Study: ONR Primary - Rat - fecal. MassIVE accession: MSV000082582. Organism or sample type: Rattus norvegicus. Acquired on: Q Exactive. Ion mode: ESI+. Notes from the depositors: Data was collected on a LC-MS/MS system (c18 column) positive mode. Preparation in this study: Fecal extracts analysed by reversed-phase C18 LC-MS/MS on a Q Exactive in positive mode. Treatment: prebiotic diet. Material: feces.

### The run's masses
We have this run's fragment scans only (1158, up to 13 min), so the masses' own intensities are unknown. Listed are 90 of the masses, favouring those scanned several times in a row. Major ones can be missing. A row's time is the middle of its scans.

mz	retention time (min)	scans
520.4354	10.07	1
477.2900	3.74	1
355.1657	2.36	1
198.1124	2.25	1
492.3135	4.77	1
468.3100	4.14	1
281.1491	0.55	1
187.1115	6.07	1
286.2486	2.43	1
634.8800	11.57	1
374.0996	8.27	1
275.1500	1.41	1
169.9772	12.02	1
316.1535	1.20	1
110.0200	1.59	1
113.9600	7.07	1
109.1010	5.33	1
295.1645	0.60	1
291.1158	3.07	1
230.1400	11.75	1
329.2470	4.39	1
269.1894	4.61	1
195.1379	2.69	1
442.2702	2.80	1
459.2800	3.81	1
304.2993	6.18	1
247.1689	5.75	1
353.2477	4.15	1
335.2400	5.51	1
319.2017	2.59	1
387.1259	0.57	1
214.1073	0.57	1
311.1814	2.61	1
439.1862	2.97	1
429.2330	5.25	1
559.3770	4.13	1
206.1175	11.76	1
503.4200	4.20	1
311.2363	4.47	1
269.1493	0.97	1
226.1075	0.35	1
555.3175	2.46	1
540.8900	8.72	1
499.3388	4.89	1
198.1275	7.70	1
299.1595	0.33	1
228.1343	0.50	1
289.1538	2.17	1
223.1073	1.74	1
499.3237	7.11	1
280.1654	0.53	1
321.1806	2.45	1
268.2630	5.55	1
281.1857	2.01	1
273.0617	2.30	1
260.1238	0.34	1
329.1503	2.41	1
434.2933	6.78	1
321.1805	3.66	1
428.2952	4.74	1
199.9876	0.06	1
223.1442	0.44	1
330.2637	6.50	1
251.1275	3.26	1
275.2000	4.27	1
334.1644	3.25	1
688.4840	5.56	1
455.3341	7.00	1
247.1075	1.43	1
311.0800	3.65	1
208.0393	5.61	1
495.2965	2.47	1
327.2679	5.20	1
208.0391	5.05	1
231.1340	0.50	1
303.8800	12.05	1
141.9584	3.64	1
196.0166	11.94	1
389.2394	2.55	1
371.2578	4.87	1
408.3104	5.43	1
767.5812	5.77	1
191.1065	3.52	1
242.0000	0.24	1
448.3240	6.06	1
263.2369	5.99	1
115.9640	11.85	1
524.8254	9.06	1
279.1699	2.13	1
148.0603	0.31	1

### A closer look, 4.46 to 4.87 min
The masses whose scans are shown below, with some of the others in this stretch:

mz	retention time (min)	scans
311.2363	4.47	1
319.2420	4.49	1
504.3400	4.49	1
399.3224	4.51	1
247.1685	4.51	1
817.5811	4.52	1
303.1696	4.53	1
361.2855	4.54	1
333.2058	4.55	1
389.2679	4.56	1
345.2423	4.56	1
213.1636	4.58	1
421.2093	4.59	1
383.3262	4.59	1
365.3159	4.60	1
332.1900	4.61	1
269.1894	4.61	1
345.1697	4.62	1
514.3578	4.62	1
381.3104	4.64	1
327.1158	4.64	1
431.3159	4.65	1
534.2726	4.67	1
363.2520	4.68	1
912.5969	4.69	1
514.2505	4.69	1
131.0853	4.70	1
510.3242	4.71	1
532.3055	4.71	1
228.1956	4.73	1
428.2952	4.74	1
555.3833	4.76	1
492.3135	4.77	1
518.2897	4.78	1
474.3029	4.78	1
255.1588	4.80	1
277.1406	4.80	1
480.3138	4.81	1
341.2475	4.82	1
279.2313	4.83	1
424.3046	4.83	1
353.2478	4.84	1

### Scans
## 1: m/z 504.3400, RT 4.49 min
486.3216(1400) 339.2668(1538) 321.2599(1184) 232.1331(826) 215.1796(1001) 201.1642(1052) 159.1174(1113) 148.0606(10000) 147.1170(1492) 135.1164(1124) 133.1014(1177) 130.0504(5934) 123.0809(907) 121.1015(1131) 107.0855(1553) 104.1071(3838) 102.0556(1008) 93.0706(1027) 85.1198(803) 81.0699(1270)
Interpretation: Low-mass fragments fit 159.1174 C12H15+, 148.0606 C5H10NO4+, 147.1170 C11H15+, 135.1164 C10H15+, 133.1014 C10H13+, 130.0504 C5H8NO3+, 123.0809 C8H11O+, 121.1015 C9H13+, 107.0855 C8H11+, 104.1071 C5H14NO+, 102.0556 C4H8NO2+, 93.0706 C7H9+, 81.0699 C6H9+. Tentative formulas, best first: C24H52NNaO6P+ 0.10.

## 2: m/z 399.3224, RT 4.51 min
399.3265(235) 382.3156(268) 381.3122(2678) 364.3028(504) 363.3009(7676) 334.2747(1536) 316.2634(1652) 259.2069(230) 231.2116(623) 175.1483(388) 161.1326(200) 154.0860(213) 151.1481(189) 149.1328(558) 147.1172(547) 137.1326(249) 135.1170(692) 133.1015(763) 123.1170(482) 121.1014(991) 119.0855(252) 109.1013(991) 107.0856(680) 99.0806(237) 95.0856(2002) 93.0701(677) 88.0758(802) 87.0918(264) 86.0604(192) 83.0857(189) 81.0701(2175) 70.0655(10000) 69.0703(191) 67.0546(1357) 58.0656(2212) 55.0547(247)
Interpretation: Ion C22H43N2O4+, likely [M+H]+ of C22H42N2O4; structure open.
Peak assignments: 399.3265 precursor; 381.3122 C22H41N2O3+ (H2O lost); 363.3009 C22H39N2O2+ (2 H2O lost); 334.2747 C21H36NO2+; 316.2634 C21H34NO+; 149.1328 C11H17+; 147.1172 C11H15+; 135.1170 C10H15+; 133.1015 C10H13+; 123.1170 C9H15+; 121.1014 C9H13+; 109.1013 C8H13+; 107.0856 C8H11+; 95.0856 C7H11+; 93.0701 C7H9+; 88.0758 C4H10NO+; 81.0701 C6H9+; 70.0655 C4H8N+; 67.0546 C5H7+; 58.0656 C3H8N+

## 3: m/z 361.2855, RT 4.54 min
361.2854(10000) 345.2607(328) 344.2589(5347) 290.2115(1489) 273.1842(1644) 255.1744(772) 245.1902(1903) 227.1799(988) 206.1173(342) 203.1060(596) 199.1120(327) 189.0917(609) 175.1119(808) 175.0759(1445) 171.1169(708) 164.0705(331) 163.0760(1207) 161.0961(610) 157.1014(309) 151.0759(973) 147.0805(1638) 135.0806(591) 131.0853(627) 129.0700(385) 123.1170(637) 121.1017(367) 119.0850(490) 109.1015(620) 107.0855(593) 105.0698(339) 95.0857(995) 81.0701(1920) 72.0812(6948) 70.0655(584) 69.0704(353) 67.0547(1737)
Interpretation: The ion is C22H37N2O2+.
Peak assignments: 361.2854 precursor; 344.2589 C22H34NO2+ (NH3 lost); 290.2115 C18H28NO2+ (C4H9N lost); 273.1842 C18H25O2+ (C4H12N2 lost); 245.1902 C17H25O+; 227.1799 C17H23+; 206.1173 C12H16NO2+; 203.1060 C13H15O2+; 189.0917 C12H13O2+; 175.1119 C12H15O+; 175.0759 C11H11O2+; 171.1169 C13H15+; 164.0705 C9H10NO2+; 163.0760 C10H11O2+; 161.0961 C11H13O+; 157.1014 C12H13+; 151.0759 C9H11O2+; 147.0805 C10H11O+; 135.0806 C9H11O+; 131.0853 C10H11+; 129.0700 C10H9+; 123.1170 C9H15+; 121.1017 C9H13+; 119.0850 C9H11+; 109.1015 C8H13+; 107.0855 C8H11+; 105.0698 C8H9+; 95.0857 C7H11+; 81.0701 C6H9+; 72.0812 C4H10N+; 70.0655 C4H8N+; 69.0704 C5H9+; 67.0547 C5H7+

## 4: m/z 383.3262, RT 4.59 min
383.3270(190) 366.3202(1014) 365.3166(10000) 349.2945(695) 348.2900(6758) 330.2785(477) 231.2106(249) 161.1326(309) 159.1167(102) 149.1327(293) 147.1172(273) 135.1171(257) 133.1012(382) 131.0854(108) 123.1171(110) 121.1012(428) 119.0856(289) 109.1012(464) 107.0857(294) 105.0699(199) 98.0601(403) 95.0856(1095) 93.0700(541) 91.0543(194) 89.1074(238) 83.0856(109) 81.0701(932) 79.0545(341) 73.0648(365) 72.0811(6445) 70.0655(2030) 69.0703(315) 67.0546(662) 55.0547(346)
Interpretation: Ion C22H43N2O3+, likely [M+H]+ of C22H42N2O3; structure open.
Peak assignments: 383.3270 precursor; 365.3166 C22H41N2O2+ (H2O lost); 348.2900 C22H38NO2+ (H2O + NH3 lost); 330.2785 C22H36NO+ (2 H2O + NH3 lost); 121.1012 C9H13+; 109.1012 C8H13+; 98.0601 C5H8NO+; 95.0856 C7H11+; 93.0700 C7H9+; 81.0701 C6H9+; 72.0811 C4H10N+; 70.0655 C4H8N+; 67.0546 C5H7+

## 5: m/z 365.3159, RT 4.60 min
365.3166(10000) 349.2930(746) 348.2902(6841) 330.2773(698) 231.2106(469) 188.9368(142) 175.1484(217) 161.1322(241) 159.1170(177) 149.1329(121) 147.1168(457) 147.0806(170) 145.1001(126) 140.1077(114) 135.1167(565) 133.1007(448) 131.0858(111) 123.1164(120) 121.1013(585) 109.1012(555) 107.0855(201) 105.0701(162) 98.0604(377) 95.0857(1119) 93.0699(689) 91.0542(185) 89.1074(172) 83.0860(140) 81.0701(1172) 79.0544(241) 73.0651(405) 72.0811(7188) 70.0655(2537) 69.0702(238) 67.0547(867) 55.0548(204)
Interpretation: Elutes with scan 4, and the two masses fit one molecule, C22H42N2O3, as [M+H]+ there and [M+H-H2O]+ here. So this ion is probably C22H41N2O2+.
Peak assignments: 365.3166 precursor; 348.2902 C22H38NO2+ (NH3 lost); 231.2106 C17H27+; 147.1168 C11H15+; 135.1167 C10H15+; 133.1007 C10H13+; 121.1013 C9H13+; 109.1012 C8H13+; 98.0604 C5H8NO+; 95.0857 C7H11+; 93.0699 C7H9+; 81.0701 C6H9+; 73.0651 C4H9O+; 72.0811 C4H10N+; 70.0655 C4H8N+; 67.0547 C5H7+

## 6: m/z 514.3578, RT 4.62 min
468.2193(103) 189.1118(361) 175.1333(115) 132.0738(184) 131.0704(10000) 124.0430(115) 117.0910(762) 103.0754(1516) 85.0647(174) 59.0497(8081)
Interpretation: Ion C24H52NO10+, likely [M+NH4]+ of C24H48O10; structure open.
Peak assignments: 131.0704 C6H11O3+; 117.0910 C6H13O2+; 103.0754 C5H11O2+; 59.0497 C3H7O+
Possible structures for C24H48O10 [M+NH4]+ (probability): CC(O)COC(C)COC(C)COC(C)COC(C)COC(C)COC(C)COC(C)C(=O)O (in silico) 16%; CC(O)COC(C)COC(C)COC(C)C(=O)OC(C)COC(C)COC(C)COC(C)CO 8%; CC(O)COC(C)COC(C)COC(C)COC(C)COC(C)COC(C)COCCC(=O)O 4%; other 72%

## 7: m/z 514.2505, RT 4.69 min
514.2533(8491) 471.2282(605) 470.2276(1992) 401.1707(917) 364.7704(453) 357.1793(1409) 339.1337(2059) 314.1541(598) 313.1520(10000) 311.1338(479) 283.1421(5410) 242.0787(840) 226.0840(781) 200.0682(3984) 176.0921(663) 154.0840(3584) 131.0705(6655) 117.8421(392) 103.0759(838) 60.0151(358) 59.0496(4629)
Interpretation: Ion C25H37N3NaO7+, likely [M+Na]+ of C25H37N3O7; structure open. This ion alone may not settle the call.
Peak assignments: 514.2533 precursor; 401.1707 C21H25N2O6+; 357.1793 C18H26N2NaO4+; 313.1520 C16H22N2NaO3+; 283.1421 C15H20N2NaO2+; 242.0787 C12H13NNaO3+; 226.0840 C12H13NNaO2+; 200.0682 C10H11NNaO2+; 176.0921 C7H14NO4+; 154.0840 C6H13NNaO2+; 131.0705 C6H11O3+; 103.0759 C5H11O2+; 59.0496 C3H7O+

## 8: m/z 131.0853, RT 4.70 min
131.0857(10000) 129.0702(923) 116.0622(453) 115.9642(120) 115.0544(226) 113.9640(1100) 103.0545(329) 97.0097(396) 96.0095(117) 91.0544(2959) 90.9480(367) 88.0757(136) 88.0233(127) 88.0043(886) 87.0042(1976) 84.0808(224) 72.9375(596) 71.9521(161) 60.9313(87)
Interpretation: Best ion formula, uncertain: C10H11+.

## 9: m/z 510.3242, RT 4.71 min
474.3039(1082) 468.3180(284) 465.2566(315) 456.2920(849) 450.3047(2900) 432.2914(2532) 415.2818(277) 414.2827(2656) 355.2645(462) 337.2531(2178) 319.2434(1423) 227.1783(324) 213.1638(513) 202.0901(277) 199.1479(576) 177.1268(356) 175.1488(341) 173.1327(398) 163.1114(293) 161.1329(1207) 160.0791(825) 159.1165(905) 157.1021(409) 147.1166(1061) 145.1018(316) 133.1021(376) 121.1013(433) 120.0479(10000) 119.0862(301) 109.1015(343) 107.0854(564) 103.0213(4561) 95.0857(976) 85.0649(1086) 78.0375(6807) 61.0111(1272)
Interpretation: Ion C28H48NO5S+, likely [M+H]+ of C28H47NO5S; structure open. Class: Steroids and steroid derivatives.
Peak assignments: 474.3039 C28H44NO3S+ (2 H2O lost); 456.2920 C28H42NO2S+ (3 H2O lost); 450.3047 C26H44NO3S+ (C2H4O2 lost); 414.2827 C26H40NOS+; 355.2645 C24H35O2+; 213.1638 C16H21+; 199.1479 C15H19+; 161.1329 C12H17+; 160.0791 C7H14NOS+; 159.1165 C12H15+; 157.1021 C12H13+; 147.1166 C11H15+; 121.1013 C9H13+; 120.0479 C4H10NOS+; 107.0854 C8H11+; 103.0213 C4H7OS+; 95.0857 C7H11+; 85.0649 C5H9O+; 78.0375 C2H8NS+; 61.0111 C2H5S+
Possible structures for C28H47NO5S [M+H]+ (probability): CC(=O)SCCNC(=O)CCC(C)C1CCC2C3C(O)C(O)C4CC(O)CCC4(C)C3CCC12C (in silico) 15%; CC(=O)NCCSC(=O)CCC(C)C1CCC2C3C(O)C(O)C4CC(O)CCC4(C)C3CCC12C (in silico) 5%; other 80%

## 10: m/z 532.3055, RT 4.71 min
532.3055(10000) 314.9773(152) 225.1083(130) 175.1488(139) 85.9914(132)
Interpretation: Elutes with scan 9, and together they fit one molecule, C28H47NO5S, as [M+H]+ there and [M+Na]+ here. So this ion is probably C28H47NNaO5S+.

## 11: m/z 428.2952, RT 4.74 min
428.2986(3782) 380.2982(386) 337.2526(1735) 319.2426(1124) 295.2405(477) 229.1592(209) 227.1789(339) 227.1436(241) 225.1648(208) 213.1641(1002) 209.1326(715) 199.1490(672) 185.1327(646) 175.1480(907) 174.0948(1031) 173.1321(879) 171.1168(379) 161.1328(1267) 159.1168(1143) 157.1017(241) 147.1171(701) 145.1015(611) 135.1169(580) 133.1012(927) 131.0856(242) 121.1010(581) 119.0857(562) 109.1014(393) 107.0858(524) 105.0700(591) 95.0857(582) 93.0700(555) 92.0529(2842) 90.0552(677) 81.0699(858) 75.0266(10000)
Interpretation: Best ion formula, uncertain: C27H42NOS+.
Peak assignments: 428.2986 precursor; 337.2526 C24H33O+ (C3H9NS lost); 319.2426 C24H31+; 213.1641 C16H21+; 209.1326 C16H17+; 199.1490 C15H19+; 185.1327 C14H17+; 175.1480 C13H19+; 174.0948 C8H16NOS+; 173.1321 C13H17+; 161.1328 C12H17+; 159.1168 C12H15+; 147.1171 C11H15+; 145.1015 C11H13+; 135.1169 C10H15+; 133.1012 C10H13+; 121.1010 C9H13+; 119.0857 C9H11+; 107.0858 C8H11+; 105.0700 C8H9+; 95.0857 C7H11+; 93.0700 C7H9+; 92.0529 C3H10NS+; 81.0699 C6H9+; 75.0266 C3H7S+
Possible structures for C27H45NO3S [M+H-2H2O]+ (probability): CSCCNC(=O)CCC(C)C1CCC2C3C=CC4CC(O)CCC4(C)C3CC(O)C12C (in silico) 19%; other 81%

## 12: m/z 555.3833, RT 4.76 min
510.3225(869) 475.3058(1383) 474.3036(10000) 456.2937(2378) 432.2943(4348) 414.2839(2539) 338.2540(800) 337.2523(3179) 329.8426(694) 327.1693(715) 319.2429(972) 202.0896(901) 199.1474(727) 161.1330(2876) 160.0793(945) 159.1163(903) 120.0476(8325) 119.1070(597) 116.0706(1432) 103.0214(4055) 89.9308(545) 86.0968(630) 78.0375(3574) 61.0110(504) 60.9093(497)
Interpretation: Low-mass fragments fit 161.1330 C12H17+, 159.1163 C12H15+, 119.1070 C6H15O2+, 116.0706 C5H10NO2+, 86.0968 C5H12N+.

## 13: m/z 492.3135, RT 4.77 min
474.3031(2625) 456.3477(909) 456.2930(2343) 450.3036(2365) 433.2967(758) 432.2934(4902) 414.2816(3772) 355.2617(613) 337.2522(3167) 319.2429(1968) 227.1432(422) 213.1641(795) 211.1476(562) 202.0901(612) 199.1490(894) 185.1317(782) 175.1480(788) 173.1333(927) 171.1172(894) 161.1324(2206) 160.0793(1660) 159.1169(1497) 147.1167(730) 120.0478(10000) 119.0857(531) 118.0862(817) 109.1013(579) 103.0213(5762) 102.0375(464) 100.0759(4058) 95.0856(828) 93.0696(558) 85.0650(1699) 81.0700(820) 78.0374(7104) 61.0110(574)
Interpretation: Comes out with scan 9, and the two masses fit one molecule, C28H47NO5S, as [M+H]+ there and [M+H-H2O]+ here. So this ion is probably C28H46NO4S+.
Peak assignments: 474.3031 C28H44NO3S+ (H2O lost); 456.2930 C28H42NO2S+ (2 H2O lost); 450.3036 C26H44NO3S+ (C2H2O lost); 432.2934 C26H42NO2S+ (C2H4O2 lost); 414.2816 C26H40NOS+ (C2H6O3 lost); 337.2522 C24H33O+; 227.1432 C16H19O+; 213.1641 C16H21+; 211.1476 C16H19+; 202.0901 C9H16NO2S+; 199.1490 C15H19+; 185.1317 C14H17+; 175.1480 C13H19+; 173.1333 C13H17+; 171.1172 C13H15+; 161.1324 C12H17+; 160.0793 C7H14NOS+; 159.1169 C12H15+; 147.1167 C11H15+; 120.0478 C4H10NOS+; 119.0857 C9H11+; 118.0862 C5H12NO2+; 109.1013 C8H13+; 103.0213 C4H7OS+; 102.0375 C4H8NS+; 100.0759 C5H10NO+; 95.0856 C7H11+; 93.0696 C7H9+; 85.0650 C5H9O+; 81.0700 C6H9+; 78.0374 C2H8NS+; 61.0110 C2H5S+

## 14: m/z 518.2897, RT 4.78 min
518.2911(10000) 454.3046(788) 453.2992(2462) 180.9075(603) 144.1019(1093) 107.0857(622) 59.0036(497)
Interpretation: Best ion formula, uncertain: C27H45NNaO5S+. This ion alone may not settle the call.
Peak assignments: 518.2911 precursor; 453.2992 C27H42NaO4+ (H3NOS lost); 144.1019 C7H14NO2+; 107.0857 C8H11+

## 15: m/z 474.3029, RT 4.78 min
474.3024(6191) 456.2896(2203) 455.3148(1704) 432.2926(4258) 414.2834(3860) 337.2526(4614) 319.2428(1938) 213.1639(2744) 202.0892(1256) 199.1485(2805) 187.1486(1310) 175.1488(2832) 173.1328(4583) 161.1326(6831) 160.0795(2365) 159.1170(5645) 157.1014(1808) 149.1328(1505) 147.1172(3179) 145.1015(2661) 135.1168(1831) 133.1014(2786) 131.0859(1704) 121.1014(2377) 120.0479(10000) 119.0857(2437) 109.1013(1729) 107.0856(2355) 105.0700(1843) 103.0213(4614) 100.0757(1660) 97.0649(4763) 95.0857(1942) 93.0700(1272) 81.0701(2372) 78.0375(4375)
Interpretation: Elutes with scan 9, and together they fit one molecule, C28H47NO5S, as [M+H]+ there and [M+H-2H2O]+ here. The ion is then C28H44NO3S+.
Peak assignments: 474.3024 precursor; 432.2926 C26H42NO2S+ (C2H2O lost); 414.2834 C26H40NOS+ (C2H4O2 lost); 337.2526 C24H33O+; 319.2428 C24H31+; 213.1639 C16H21+; 202.0892 C9H16NO2S+; 199.1485 C15H19+; 187.1486 C14H19+; 175.1488 C13H19+; 173.1328 C13H17+; 161.1326 C12H17+; 160.0795 C7H14NOS+; 159.1170 C12H15+; 157.1014 C12H13+; 149.1328 C11H17+; 147.1172 C11H15+; 145.1015 C11H13+; 135.1168 C10H15+; 133.1014 C10H13+; 131.0859 C10H11+; 121.1014 C9H13+; 120.0479 C4H10NOS+; 119.0857 C9H11+; 109.1013 C8H13+; 107.0856 C8H11+; 105.0700 C8H9+; 103.0213 C4H7OS+; 100.0757 C5H10NO+; 97.0649 C6H9O+; 95.0857 C7H11+; 93.0700 C7H9+; 81.0701 C6H9+; 78.0375 C2H8NS+

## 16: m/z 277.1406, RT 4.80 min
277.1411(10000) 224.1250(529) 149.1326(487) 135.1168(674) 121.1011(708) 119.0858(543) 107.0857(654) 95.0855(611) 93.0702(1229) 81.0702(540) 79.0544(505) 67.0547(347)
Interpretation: Ion C14H22NaO4+, likely [M+Na]+ of C14H22O4; structure open.
Peak assignments: 277.1411 precursor; 149.1326 C11H17+; 135.1168 C10H15+; 121.1011 C9H13+; 119.0858 C9H11+; 107.0857 C8H11+; 95.0855 C7H11+; 93.0702 C7H9+; 81.0702 C6H9+; 79.0544 C6H7+; 67.0547 C5H7+

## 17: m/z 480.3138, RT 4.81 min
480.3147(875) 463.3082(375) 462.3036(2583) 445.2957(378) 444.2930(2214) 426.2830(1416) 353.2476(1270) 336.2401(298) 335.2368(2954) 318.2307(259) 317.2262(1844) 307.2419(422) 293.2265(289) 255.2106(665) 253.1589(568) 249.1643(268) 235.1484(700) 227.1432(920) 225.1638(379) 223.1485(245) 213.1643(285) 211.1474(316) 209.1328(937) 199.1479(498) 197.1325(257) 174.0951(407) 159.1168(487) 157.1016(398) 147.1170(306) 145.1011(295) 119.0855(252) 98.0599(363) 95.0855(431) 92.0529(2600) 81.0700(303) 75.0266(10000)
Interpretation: Tentatively CSCCNC(=O)CCC(C)C1CCC2C3C(=O)CC4CC(O)CCC4(C)C3CC(O)C12C or a related isomer (C27H45NO4S, [M+H]+). Class: Steroids and steroid derivatives.
Peak assignments: 480.3147 precursor; 462.3036 C27H44NO3S+ (H2O lost); 444.2930 C27H42NO2S+ (2 H2O lost); 426.2830 C27H40NOS+ (3 H2O lost); 353.2476 C24H33O2+; 335.2368 C24H31O+; 317.2262 C24H29+; 255.2106 C19H27+; 253.1589 C18H21O+; 235.1484 C18H19+; 227.1432 C16H19O+; 209.1328 C16H17+; 199.1479 C15H19+; 174.0951 C8H16NOS+; 159.1168 C12H15+; 95.0855 C7H11+; 92.0529 C3H10NS+; 75.0266 C3H7S+
Possible structures for C27H45NO4S [M+H]+ (probability): CSCCNC(=O)CCC(C)C1CCC2C3C(=O)CC4CC(O)CCC4(C)C3CC(O)C12C 32%; other 68%

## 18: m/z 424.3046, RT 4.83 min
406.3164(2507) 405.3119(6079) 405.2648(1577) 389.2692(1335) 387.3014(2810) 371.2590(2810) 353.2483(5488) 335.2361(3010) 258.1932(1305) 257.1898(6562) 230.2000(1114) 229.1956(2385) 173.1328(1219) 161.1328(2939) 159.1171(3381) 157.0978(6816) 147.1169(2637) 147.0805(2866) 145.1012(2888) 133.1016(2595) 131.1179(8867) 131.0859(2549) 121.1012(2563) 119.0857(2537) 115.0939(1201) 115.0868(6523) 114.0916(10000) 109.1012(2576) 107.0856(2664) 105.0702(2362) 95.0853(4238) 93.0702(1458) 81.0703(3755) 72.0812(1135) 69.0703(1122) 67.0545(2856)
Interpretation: Best ion formula, uncertain: C24H42NO5+. A better scan would help confirm this.
Peak assignments: 389.2692 C24H37O4+ (H2O + NH3 lost); 371.2590 C24H35O3+ (2 H2O + NH3 lost); 353.2483 C24H33O2+; 335.2361 C24H31O+; 229.1956 C17H25+; 173.1328 C13H17+; 161.1328 C12H17+; 159.1171 C12H15+; 147.1169 C11H15+; 147.0805 C10H11O+; 145.1012 C11H13+; 133.1016 C10H13+; 131.0859 C10H11+; 121.1012 C9H13+; 119.0857 C9H11+; 109.1012 C8H13+; 107.0856 C8H11+; 105.0702 C8H9+; 95.0853 C7H11+; 93.0702 C7H9+; 81.0703 C6H9+; 69.0703 C5H9+; 67.0545 C5H7+

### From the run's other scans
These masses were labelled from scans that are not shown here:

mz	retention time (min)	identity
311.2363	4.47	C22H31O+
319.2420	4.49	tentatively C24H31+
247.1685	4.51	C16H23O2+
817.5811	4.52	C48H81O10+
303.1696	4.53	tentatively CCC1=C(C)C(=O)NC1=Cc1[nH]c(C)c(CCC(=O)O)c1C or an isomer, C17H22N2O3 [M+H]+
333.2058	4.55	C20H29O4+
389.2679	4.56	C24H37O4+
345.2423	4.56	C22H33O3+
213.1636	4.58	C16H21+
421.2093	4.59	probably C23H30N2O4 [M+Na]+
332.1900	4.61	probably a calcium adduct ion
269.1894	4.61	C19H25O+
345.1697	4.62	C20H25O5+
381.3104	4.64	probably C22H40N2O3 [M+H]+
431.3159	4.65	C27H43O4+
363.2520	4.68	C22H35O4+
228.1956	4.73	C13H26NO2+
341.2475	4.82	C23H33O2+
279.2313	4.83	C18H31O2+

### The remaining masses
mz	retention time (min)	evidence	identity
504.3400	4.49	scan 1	no label
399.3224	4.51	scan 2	probably C22H42N2O4 [M+H]+
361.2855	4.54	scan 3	C22H37N2O2+
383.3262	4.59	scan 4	probably C22H42N2O3 [M+H]+
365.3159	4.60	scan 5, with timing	probably [M+H-H2O]+ of the molecule that gives 383.3262 (C22H42N2O3)
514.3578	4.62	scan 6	probably C24H48O10 [M+NH4]+
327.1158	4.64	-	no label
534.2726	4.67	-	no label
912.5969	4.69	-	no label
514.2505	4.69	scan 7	probably C25H37N3O7 [M+Na]+
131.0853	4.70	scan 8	tentatively C10H11+
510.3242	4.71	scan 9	probably C28H47NO5S [M+H]+
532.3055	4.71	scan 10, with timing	probably [M+Na]+ of the molecule that gives 510.3242 (C28H47NO5S)
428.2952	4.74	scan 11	tentatively C27H42NOS+
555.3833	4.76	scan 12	no label
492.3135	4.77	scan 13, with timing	probably [M+H-H2O]+ of the molecule that gives 510.3242 (C28H47NO5S)
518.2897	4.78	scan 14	tentatively C27H45NNaO5S+
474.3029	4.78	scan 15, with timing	probably [M+H-2H2O]+ of the molecule that gives 510.3242 (C28H47NO5S)
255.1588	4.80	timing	probably [M+H]+ of the molecule that gives 277.1406 (C14H22O4)
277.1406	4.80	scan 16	probably C14H22O4 [M+Na]+
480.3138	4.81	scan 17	tentatively CSCCNC(=O)CCC(C)C1CCC2C3C(=O)CC4CC(O)CCC4(C)C3CC(O)C12C or an isomer, C27H45NO4S [M+H]+
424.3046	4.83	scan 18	tentatively C24H42NO5+
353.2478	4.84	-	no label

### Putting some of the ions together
- At 4.59 min, 2 masses probably come from one molecule, C22H42N2O3: 383.3262 [M+H]+ and 365.3159 [M+H-H2O]+.
- At 4.71 min, 4 masses probably come from one molecule, C28H47NO5S: 510.3242 [M+H]+, 532.3055 [M+Na]+, 492.3135 [M+H-H2O]+ and 474.3029 [M+H-2H2O]+.
- At 4.80 min, 2 masses probably come from one molecule, C14H22O4: 277.1406 [M+Na]+ and 255.1588 [M+H]+.